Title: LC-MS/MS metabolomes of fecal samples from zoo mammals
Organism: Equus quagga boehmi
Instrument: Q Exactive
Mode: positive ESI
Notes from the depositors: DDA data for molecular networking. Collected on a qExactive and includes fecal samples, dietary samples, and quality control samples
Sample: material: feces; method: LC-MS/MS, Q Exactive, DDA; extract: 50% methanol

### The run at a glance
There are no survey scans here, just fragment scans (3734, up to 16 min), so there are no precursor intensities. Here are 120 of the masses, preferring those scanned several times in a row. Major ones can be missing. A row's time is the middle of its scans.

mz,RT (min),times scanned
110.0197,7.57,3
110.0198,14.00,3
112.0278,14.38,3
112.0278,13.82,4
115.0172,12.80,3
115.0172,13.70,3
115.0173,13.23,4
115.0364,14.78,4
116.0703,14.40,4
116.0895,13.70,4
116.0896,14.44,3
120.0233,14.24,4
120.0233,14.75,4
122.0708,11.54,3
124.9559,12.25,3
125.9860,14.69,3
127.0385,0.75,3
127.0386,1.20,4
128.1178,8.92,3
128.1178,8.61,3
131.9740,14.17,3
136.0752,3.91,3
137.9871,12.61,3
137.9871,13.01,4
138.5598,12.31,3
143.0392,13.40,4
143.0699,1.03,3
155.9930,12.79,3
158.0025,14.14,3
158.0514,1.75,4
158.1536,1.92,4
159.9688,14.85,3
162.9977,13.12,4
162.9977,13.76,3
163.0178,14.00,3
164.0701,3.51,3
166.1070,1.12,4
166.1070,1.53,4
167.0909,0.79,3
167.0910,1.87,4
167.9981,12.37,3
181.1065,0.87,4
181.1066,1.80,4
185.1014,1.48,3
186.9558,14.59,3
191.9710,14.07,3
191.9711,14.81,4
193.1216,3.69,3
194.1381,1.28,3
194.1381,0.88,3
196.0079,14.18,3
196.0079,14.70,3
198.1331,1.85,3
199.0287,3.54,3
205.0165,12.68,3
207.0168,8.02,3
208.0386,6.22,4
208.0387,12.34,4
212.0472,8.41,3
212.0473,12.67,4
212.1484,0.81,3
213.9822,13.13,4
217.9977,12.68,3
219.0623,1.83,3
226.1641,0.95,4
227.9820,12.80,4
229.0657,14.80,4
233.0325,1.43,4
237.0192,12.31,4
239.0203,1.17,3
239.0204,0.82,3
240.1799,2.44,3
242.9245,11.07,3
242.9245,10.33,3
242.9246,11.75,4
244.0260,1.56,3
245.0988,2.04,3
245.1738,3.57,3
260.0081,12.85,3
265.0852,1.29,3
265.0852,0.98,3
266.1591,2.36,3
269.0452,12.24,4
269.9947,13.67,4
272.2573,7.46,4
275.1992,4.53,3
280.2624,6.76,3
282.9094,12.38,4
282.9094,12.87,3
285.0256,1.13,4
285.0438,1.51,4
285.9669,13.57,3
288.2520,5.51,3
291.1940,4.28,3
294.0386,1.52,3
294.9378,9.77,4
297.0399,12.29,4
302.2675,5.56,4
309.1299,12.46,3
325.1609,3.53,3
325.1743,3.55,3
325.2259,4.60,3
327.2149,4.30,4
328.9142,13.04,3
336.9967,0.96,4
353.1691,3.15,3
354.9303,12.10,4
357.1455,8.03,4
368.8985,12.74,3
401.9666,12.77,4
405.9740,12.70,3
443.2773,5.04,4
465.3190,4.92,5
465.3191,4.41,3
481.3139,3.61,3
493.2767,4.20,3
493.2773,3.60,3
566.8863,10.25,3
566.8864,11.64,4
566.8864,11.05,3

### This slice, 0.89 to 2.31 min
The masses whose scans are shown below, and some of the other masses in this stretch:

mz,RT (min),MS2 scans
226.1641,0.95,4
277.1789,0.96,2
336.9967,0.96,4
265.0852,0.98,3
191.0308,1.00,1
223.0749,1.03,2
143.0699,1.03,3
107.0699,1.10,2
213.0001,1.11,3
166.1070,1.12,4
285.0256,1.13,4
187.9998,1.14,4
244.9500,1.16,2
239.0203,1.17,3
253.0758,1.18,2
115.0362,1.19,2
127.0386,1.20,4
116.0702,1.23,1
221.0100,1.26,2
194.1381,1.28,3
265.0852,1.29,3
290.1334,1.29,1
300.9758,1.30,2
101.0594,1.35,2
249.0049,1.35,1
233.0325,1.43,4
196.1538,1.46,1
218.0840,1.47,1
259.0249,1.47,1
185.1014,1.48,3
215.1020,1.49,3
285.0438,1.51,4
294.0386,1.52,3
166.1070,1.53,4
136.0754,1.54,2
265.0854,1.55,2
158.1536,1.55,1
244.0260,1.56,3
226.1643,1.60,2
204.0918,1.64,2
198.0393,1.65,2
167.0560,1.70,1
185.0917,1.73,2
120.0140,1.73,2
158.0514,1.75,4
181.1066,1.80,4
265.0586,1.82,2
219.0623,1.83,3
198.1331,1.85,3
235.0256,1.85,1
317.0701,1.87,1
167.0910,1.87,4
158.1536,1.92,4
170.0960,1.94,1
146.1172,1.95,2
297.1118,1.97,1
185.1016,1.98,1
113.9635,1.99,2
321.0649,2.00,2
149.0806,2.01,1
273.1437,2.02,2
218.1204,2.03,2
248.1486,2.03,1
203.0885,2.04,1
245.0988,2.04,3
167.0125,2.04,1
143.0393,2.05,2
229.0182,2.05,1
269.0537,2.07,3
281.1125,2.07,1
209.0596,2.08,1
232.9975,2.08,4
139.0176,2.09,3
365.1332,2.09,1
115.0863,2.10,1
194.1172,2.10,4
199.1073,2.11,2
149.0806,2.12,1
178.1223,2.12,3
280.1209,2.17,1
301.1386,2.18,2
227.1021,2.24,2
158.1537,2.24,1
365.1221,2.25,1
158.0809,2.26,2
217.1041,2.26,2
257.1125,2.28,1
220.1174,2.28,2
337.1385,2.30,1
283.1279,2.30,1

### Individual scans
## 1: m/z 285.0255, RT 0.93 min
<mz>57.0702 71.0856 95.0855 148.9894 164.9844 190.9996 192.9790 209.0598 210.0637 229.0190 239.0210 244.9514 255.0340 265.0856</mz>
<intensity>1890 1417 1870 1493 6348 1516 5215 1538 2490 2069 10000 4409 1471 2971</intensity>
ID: Reads as iron adduct ion (FeC7H17O8+). This scan alone may not settle the call. (p = 0.74)

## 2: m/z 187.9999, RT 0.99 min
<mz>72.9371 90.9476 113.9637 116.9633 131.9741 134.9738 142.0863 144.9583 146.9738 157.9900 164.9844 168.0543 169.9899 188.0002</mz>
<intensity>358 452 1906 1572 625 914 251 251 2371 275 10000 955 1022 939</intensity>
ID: Likely inorganic or metal-containing ion. (p = 0.80)

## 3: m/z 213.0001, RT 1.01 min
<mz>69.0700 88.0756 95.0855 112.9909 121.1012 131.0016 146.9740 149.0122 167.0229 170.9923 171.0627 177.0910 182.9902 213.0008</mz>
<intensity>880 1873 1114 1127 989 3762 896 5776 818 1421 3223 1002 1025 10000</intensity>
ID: Neutral losses: CH2O to 182.9902.

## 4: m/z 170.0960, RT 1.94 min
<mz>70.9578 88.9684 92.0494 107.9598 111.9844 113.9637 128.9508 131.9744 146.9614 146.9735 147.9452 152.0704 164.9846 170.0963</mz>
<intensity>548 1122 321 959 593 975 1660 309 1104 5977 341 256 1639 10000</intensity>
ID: Ion formula probably C12H12N+. Much of the strong signal is not assigned to this ion.

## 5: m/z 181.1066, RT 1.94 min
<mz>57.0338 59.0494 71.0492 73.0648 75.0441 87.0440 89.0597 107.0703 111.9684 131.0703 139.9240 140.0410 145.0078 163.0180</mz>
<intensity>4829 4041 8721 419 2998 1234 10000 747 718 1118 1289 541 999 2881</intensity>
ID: C7H17O5+; most likely C7H16O5 as [M+H]+. No structure assigned. (p = 1.00).
Peak assignments:
  m/z 131.0703 C6H11O3+
  m/z 107.0703 C4H11O3+ (C3H6O2 lost)
  m/z 89.0597 C4H9O2+ (C3H8O3 lost)
  m/z 87.0440 C4H7O2+
  m/z 75.0441 C3H7O2+
  m/z 73.0648 C4H9O+
  m/z 71.0492 C4H7O+
  m/z 59.0494 C3H7O+
  m/z 57.0338 C3H5O+
Possible structures for C7H16O5 [M+H]+ (probability):
  3-(2-hydroxy-3-methoxypropoxy)propane-1,2-diol, COCC(O)COCC(O)CO, p=16%
  3-[(2S)-3-hydroxy-2-methoxypropoxy]propane-1,2-diol, COC(CO)COCC(O)CO, p=12%
  COCC(CO)OC(CO)CO (in silico), p=5%
  2-(2-hydroxy-3-methoxypropoxy)propane-1,3-diol, COCC(O)COC(CO)CO, p=4%
  not listed, p=63%

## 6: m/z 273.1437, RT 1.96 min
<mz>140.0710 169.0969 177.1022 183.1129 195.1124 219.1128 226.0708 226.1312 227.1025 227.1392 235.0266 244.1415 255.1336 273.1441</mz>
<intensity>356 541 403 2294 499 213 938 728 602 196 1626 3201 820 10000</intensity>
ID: C12H21N2O5+; most likely C12H20N2O5 as [M+H]+. No structure assigned. (p = 0.78).
Peak assignments:
  m/z 273.1441 precursor
  m/z 255.1336 C12H19N2O4+ (H2O lost)
  m/z 227.1392 C11H19N2O3+ (CH2O2 lost)
  m/z 227.1025 C10H15N2O4+ (C2H6O lost)
  m/z 226.1312 C11H18N2O3+•
  m/z 219.1128 C12H15N2O2+ (3 H2O lost)
  m/z 195.1124 C10H15N2O2+ (C2H6O3 lost)
  m/z 183.1129 C9H15N2O2+ (C3H6O3 lost)
  m/z 177.1022 C10H13N2O+
  m/z 169.0969 C8H13N2O2+
  m/z 140.0710 C7H10NO2+

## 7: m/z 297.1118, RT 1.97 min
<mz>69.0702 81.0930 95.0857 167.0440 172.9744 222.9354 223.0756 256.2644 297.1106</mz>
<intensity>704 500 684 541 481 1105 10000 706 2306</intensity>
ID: By mass alone: 95.0857 C7H11+, 69.0702 C5H9+. Tentative formulas, best first: C18H17O4+ 0.43.

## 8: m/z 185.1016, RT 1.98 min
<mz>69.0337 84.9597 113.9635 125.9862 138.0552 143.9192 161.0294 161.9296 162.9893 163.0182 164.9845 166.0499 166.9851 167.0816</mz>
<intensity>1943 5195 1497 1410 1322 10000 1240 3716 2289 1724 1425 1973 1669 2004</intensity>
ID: Ion formula probably C6H17O6+. Another ion of the same compound would help confirm this. Much of the strong signal is not assigned to this ion.

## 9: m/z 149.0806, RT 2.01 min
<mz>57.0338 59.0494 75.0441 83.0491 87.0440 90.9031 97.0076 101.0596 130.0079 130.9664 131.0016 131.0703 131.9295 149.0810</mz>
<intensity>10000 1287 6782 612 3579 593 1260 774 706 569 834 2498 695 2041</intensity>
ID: Composition C6H13O4+; not identified further. (p = 0.99).
Peak assignments:
  m/z 149.0810 precursor
  m/z 131.0703 C6H11O3+ (H2O lost)
  m/z 101.0596 C5H9O2+ (CH4O2 lost)
  m/z 87.0440 C4H7O2+ (C2H6O2 lost)
  m/z 83.0491 C5H7O+
  m/z 75.0441 C3H7O2+ (C3H6O2 lost)
  m/z 59.0494 C3H7O+ (C3H6O3 lost)
  m/z 57.0338 C3H5O+ (C3H8O3 lost)

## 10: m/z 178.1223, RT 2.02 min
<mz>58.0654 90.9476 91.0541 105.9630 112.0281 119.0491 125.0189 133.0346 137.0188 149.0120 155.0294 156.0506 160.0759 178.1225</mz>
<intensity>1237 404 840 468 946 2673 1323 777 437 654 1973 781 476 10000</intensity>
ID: Ion formula probably C11H16NO+.

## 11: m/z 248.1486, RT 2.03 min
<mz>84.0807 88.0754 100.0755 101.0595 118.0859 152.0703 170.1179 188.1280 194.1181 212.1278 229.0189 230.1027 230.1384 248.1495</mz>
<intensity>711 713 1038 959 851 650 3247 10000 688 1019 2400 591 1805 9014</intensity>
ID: C11H22NO5+; most likely C11H21NO5 as [M+H]+. No structure assigned. (p = 0.95).
Peak assignments:
  m/z 248.1495 precursor
  m/z 230.1384 C11H20NO4+ (H2O lost)
  m/z 212.1278 C11H18NO3+ (2 H2O lost)
  m/z 194.1181 C11H16NO2+ (3 H2O lost)
  m/z 188.1280 C9H18NO3+ (C2H4O2 lost)
  m/z 170.1179 C9H16NO2+ (C2H6O3 lost)
  m/z 152.0703 C8H10NO2+
  m/z 118.0859 C5H12NO2+
  m/z 101.0595 C5H9O2+
  m/z 100.0755 C5H10NO+
  m/z 88.0754 C4H10NO+
  m/z 84.0807 C5H10N+

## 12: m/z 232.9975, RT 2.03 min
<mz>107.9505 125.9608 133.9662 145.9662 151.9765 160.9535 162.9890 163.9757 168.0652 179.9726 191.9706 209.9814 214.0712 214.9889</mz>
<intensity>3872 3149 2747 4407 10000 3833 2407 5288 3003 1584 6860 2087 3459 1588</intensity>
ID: Likely inorganic or metal-containing ion. (p = 0.80)

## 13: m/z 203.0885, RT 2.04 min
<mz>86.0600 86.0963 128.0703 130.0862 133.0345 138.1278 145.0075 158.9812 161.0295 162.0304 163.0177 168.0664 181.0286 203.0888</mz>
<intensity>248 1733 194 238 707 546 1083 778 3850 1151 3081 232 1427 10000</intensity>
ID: By mass alone: 130.0862 C6H12NO2+, 128.0703 C6H10NO2+, 86.0600 C4H8NO+.

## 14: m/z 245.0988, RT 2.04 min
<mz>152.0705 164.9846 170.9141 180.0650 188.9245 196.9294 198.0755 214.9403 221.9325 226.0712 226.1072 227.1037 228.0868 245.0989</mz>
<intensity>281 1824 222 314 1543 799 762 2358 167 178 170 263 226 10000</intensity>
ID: Ion formula probably C9H18NaO6+. Another ion of the same compound would help confirm this.

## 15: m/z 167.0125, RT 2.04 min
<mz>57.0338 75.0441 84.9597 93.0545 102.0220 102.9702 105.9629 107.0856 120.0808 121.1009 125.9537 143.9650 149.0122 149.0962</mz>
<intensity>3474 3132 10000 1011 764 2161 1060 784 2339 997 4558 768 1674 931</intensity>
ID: Likely inorganic or metal-containing ion. This scan alone may not settle the call. (p = 0.78)

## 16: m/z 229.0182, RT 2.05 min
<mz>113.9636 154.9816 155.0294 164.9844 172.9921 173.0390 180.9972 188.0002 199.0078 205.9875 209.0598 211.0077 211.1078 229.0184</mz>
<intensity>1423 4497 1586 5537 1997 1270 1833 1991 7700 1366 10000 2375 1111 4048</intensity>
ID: Reads as iron adduct ion (FeC5H17O4S+). This scan alone may not settle the call. (p = 0.87)

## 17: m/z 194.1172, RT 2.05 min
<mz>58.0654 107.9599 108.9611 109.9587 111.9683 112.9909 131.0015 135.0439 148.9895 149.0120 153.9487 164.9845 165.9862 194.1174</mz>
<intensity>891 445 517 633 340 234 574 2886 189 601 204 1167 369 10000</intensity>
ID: Ion formula probably C11H16NO2+.

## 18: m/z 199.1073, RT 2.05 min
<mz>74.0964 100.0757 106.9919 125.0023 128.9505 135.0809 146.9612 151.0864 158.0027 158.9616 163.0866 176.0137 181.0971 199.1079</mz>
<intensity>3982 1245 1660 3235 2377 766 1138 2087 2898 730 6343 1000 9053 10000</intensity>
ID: C9H15N2O3+; most likely C9H14N2O3 as [M+H]+. No structure assigned. (p = 0.75).
Peak assignments:
  m/z 199.1079 precursor
  m/z 181.0971 C9H13N2O2+ (H2O lost)
  m/z 163.0866 C9H11N2O+ (2 H2O lost)
  m/z 151.0864 C8H11N2O+ (CH4O2 lost)
  m/z 100.0757 C5H10NO+ (C4H5NO2 lost)
  m/z 74.0964 C4H12N+
Possible structures for C9H14N2O3 [M+H]+ (probability):
  2-Methyl-3-(2',3',4'-trihydroxybutyl)pyrazine, Cc1nccnc1CC(O)C(O)CO, p=29%
  OCCc1cnc(CCO)c(CO)n1 (in silico), p=4%
  not listed, p=67%

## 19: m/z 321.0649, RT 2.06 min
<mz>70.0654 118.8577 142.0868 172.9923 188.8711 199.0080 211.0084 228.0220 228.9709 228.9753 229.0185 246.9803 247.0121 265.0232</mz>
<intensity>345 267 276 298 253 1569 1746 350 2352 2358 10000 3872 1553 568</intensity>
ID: Reads as iron adduct ion (FeC15H18N2ONa+). This scan alone may not settle the call. (p = 0.71)

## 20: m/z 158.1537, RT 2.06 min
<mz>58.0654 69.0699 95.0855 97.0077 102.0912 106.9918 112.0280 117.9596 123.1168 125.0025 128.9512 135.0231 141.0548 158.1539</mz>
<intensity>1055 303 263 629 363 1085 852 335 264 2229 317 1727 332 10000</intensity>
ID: Ion formula probably C9H20NO+. This scan alone may not settle the call.

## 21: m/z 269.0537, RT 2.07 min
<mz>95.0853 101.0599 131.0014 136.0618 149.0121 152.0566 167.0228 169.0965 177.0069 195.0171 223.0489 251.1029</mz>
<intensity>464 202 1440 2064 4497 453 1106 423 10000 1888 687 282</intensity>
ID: Likely metal adduct ion. This scan alone may not settle the call. (p = 0.75)

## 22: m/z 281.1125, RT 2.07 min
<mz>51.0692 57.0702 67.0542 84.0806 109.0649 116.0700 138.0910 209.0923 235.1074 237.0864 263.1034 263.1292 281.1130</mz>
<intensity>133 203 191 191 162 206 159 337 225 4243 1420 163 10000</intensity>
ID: Ion formula probably C13H17N2O5+. This scan alone may not settle the call. (p = 0.72).
Peak assignments:
  m/z 281.1130 precursor
  m/z 263.1034 C13H15N2O4+ (H2O lost)
  m/z 237.0864 C11H13N2O4+ (C2H4O lost)
  m/z 235.1074 C12H15N2O3+ (CH2O2 lost)
  m/z 209.0923 C10H13N2O3+ (C3H4O2 lost)
  m/z 116.0700 C5H10NO2+
  m/z 84.0806 C5H10N+
  m/z 67.0542 C5H7+
  m/z 57.0702 C4H9+

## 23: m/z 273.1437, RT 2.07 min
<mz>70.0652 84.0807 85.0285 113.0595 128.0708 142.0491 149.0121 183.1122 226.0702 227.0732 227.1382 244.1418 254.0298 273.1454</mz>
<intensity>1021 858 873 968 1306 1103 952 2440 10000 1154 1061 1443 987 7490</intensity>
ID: Ion formula probably C12H21N2O5+. This scan alone may not settle the call.

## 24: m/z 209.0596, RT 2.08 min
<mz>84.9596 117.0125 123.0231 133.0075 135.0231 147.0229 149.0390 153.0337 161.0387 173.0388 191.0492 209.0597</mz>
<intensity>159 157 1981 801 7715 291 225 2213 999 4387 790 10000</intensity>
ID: Neutral losses: H2O to 191.0492, 2 H2O to 173.0388. Tentative formulas, best first: C14H9O2+ 0.87.

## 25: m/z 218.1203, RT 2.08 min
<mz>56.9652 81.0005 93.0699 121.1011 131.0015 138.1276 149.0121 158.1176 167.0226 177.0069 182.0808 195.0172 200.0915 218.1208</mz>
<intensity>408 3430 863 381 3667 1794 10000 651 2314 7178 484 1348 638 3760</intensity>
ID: Ion formula probably C10H20NO2S+. Much of the strong signal is not assigned to this ion.

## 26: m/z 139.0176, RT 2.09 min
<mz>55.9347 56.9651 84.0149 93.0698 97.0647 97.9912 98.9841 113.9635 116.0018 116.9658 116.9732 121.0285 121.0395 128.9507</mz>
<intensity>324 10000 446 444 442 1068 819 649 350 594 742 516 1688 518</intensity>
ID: Reads as calcium adduct ion (CaC4H7N2O+). (p = 0.92)

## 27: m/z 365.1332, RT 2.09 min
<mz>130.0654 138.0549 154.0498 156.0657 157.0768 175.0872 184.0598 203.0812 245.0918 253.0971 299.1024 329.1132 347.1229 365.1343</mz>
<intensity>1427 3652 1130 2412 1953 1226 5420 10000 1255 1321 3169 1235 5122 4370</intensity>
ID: Ion formula probably C17H21N2O7+. (p = 0.73).
Peak assignments:
  m/z 365.1343 precursor
  m/z 347.1229 C17H19N2O6+ (H2O lost)
  m/z 329.1132 C17H17N2O5+ (2 H2O lost)
  m/z 299.1024 C16H15N2O4+
  m/z 253.0971 C15H13N2O2+
  m/z 245.0918 C13H13N2O3+
  m/z 203.0812 C11H11N2O2+
  m/z 184.0598 C8H10NO4+
  m/z 175.0872 C10H11N2O+
  m/z 157.0768 C10H9N2+
  m/z 156.0657 C7H10NO3+
  m/z 154.0498 C7H8NO3+
  m/z 138.0549 C7H8NO2+
  m/z 130.0654 C9H8N+

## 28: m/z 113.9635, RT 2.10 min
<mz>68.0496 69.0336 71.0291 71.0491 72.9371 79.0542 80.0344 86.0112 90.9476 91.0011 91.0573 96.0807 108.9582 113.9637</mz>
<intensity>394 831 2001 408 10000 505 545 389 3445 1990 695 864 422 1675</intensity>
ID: Reads as iron adduct ion (FeC2H4NO+). (p = 0.97)

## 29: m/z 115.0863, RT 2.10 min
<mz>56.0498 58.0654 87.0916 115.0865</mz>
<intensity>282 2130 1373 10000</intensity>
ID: [M+H]+ of C5H10N2O; best candidate, uncertain: 1,3-Dimethyl-2-imidazolidinone, CN1CCN(C)C1=O. (p = 0.68).
Peak assignments:
  m/z 115.0865 precursor
  m/z 87.0916 C4H11N2+ (CO lost)
  m/z 58.0654 C3H8N+ (C2H3NO lost)
  m/z 56.0498 C3H6N+ (C2H5NO lost)
Possible structures for C5H10N2O [M+H]+ (probability):
  1,3-Dimethyl-2-imidazolidinone, CN1CCN(C)C1=O, p=68%
  1-methylpiperazin-2-one, CN1CCNCC1=O, p=7%
  not listed, p=25%

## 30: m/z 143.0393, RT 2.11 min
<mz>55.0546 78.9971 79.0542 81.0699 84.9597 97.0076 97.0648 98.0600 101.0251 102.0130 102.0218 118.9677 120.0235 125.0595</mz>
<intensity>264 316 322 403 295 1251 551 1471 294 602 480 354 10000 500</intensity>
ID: By mass alone: 98.0600 C5H8NO+, 97.0648 C6H9O+.

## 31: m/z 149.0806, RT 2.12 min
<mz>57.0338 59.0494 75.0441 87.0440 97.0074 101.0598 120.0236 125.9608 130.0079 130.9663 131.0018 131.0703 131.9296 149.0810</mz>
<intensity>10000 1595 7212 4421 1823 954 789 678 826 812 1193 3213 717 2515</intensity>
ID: Composition C6H13O4+; not identified further. (p = 0.99).
Peak assignments:
  m/z 149.0810 precursor
  m/z 131.0703 C6H11O3+ (H2O lost)
  m/z 101.0598 C5H9O2+ (CH4O2 lost)
  m/z 87.0440 C4H7O2+ (C2H6O2 lost)
  m/z 75.0441 C3H7O2+ (C3H6O2 lost)
  m/z 59.0494 C3H7O+ (C3H6O3 lost)
  m/z 57.0338 C3H5O+ (C3H8O3 lost)

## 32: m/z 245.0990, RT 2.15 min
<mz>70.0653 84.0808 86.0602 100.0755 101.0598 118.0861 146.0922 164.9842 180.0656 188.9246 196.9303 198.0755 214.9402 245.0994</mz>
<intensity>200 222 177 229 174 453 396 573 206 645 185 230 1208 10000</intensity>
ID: By mass alone: 146.0922 C5H12N3O2+, 101.0598 C5H9O2+, 100.0755 C5H10NO+, 84.0808 C5H10N+. Possible markers: 84.0808 (lysine or pipecolate immonium).

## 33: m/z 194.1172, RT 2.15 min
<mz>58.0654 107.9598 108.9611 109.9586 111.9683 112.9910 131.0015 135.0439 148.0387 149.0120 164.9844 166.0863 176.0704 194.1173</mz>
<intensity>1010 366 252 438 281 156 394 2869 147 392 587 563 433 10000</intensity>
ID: Ion formula probably C11H16NO2+. (p = 0.64).
Peak assignments:
  m/z 194.1173 precursor
  m/z 166.0863 C9H12NO2+ (C2H4 lost)
  m/z 135.0439 C8H7O2+ (C3H9N lost)
  m/z 58.0654 C3H8N+

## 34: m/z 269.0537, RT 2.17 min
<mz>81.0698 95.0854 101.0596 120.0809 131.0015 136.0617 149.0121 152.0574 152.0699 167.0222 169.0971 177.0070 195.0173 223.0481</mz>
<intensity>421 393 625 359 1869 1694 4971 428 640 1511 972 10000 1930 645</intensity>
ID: Likely metal adduct ion. This scan alone may not settle the call. (p = 0.75)

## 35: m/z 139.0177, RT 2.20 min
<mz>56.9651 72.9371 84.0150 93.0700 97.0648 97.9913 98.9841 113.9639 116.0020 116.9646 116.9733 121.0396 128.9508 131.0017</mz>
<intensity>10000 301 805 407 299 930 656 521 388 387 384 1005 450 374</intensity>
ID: Reads as calcium adduct ion (CaC4H7N2O+). (p = 0.92)

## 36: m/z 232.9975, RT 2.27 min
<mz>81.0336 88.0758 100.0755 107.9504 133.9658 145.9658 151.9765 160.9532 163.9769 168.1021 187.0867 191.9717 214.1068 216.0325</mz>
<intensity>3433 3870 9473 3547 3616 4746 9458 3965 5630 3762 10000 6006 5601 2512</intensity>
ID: Likely inorganic or metal-containing ion. (p = 0.80)

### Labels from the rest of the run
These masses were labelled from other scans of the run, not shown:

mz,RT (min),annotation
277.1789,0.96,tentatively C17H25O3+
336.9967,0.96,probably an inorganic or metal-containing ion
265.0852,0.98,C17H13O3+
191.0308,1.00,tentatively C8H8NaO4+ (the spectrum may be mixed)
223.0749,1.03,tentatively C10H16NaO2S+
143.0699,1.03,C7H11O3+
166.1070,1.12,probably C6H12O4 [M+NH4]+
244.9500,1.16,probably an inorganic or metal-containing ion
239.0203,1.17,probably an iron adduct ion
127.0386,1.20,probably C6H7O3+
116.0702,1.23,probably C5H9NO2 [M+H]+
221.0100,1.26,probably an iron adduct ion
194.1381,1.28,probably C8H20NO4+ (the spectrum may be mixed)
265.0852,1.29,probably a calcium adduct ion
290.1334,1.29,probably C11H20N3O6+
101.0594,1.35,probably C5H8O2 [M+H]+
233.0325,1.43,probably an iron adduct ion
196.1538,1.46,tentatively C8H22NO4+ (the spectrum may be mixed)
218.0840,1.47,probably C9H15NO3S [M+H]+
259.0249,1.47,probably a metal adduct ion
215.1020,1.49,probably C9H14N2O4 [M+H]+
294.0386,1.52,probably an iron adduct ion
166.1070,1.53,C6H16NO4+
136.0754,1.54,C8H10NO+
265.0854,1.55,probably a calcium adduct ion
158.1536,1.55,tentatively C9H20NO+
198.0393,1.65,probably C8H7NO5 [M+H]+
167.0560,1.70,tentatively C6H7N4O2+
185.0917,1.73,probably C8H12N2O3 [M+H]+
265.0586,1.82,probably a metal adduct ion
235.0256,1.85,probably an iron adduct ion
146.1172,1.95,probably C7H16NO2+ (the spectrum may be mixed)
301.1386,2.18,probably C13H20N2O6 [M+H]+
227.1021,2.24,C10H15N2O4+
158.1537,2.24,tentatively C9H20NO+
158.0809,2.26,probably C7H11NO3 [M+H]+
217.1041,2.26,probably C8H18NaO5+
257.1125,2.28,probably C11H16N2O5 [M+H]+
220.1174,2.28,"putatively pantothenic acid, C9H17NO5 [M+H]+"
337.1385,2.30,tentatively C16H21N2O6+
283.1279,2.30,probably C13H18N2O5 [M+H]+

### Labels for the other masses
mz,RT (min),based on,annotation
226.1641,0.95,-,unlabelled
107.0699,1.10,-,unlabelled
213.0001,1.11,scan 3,unlabelled
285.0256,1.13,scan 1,probably an iron adduct ion
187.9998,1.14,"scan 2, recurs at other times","probably an inorganic or metal-containing ion (perhaps background, or a peak's tail)"
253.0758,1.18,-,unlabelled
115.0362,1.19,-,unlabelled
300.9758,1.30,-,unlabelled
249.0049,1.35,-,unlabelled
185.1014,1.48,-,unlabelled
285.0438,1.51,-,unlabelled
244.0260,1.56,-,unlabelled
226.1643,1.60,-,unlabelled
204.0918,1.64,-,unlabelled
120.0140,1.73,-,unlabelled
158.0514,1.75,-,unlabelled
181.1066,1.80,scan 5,probably C7H16O5 [M+H]+
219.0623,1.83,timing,probably [M+K]+ of the molecule that gives 181.1066 (C7H16O5)
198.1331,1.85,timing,probably [M+NH4]+ of the molecule that gives 181.1066 (C7H16O5)
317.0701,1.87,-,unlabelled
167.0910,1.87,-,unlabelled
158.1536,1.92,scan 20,tentatively C9H20NO+
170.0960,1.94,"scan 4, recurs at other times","tentatively C12H12N+ (the spectrum may be mixed) (perhaps background, or a peak's tail)"
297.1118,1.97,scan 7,unlabelled
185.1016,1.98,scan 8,tentatively C6H17O6+ (the spectrum may be mixed)
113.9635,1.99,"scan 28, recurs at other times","probably an iron adduct ion (perhaps background, or a peak's tail)"
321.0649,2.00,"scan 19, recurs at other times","probably an iron adduct ion (perhaps background, or a peak's tail)"
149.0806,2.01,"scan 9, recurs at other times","C6H13O4+ (perhaps background, or a peak's tail)"
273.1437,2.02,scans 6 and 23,probably C12H20N2O5 [M+H]+
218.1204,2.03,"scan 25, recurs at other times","tentatively C10H20NO2S+ (the spectrum may be mixed) (perhaps background, or a peak's tail)"
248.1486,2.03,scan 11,probably C11H21NO5 [M+H]+
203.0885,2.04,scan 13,unlabelled
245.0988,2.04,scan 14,tentatively C9H18NaO6+
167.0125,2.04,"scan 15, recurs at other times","probably an inorganic or metal-containing ion (perhaps background, or a peak's tail)"
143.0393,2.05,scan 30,unlabelled
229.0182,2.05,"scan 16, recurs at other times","probably an iron adduct ion (perhaps background, or a peak's tail)"
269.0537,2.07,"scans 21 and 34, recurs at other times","probably a metal adduct ion (perhaps background, or a peak's tail)"
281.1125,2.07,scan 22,tentatively C13H17N2O5+
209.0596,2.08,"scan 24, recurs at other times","unlabelled (perhaps background, or a peak's tail)"
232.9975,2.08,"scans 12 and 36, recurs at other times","probably an inorganic or metal-containing ion (perhaps background, or a peak's tail)"
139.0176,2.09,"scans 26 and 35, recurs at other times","probably a calcium adduct ion (perhaps background, or a peak's tail)"
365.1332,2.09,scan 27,tentatively C17H21N2O7+
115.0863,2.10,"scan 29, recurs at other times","tentatively 1,3-Dimethyl-2-imidazolidinone, C5H10N2O [M+H]+ (perhaps background, or a peak's tail)"
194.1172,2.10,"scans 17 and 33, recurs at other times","tentatively C11H16NO2+ (perhaps background, or a peak's tail)"
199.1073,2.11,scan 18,probably C9H14N2O3 [M+H]+
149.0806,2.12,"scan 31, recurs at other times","C6H13O4+ (perhaps background, or a peak's tail)"
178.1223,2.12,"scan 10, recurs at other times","tentatively C11H16NO+ (perhaps background, or a peak's tail)"
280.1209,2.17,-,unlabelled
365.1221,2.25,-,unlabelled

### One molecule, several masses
- At 1.80 min, 3 masses probably come from one molecule, C7H16O5: 181.1066 [M+H]+, 198.1331 [M+NH4]+ and 219.0623 [M+K]+.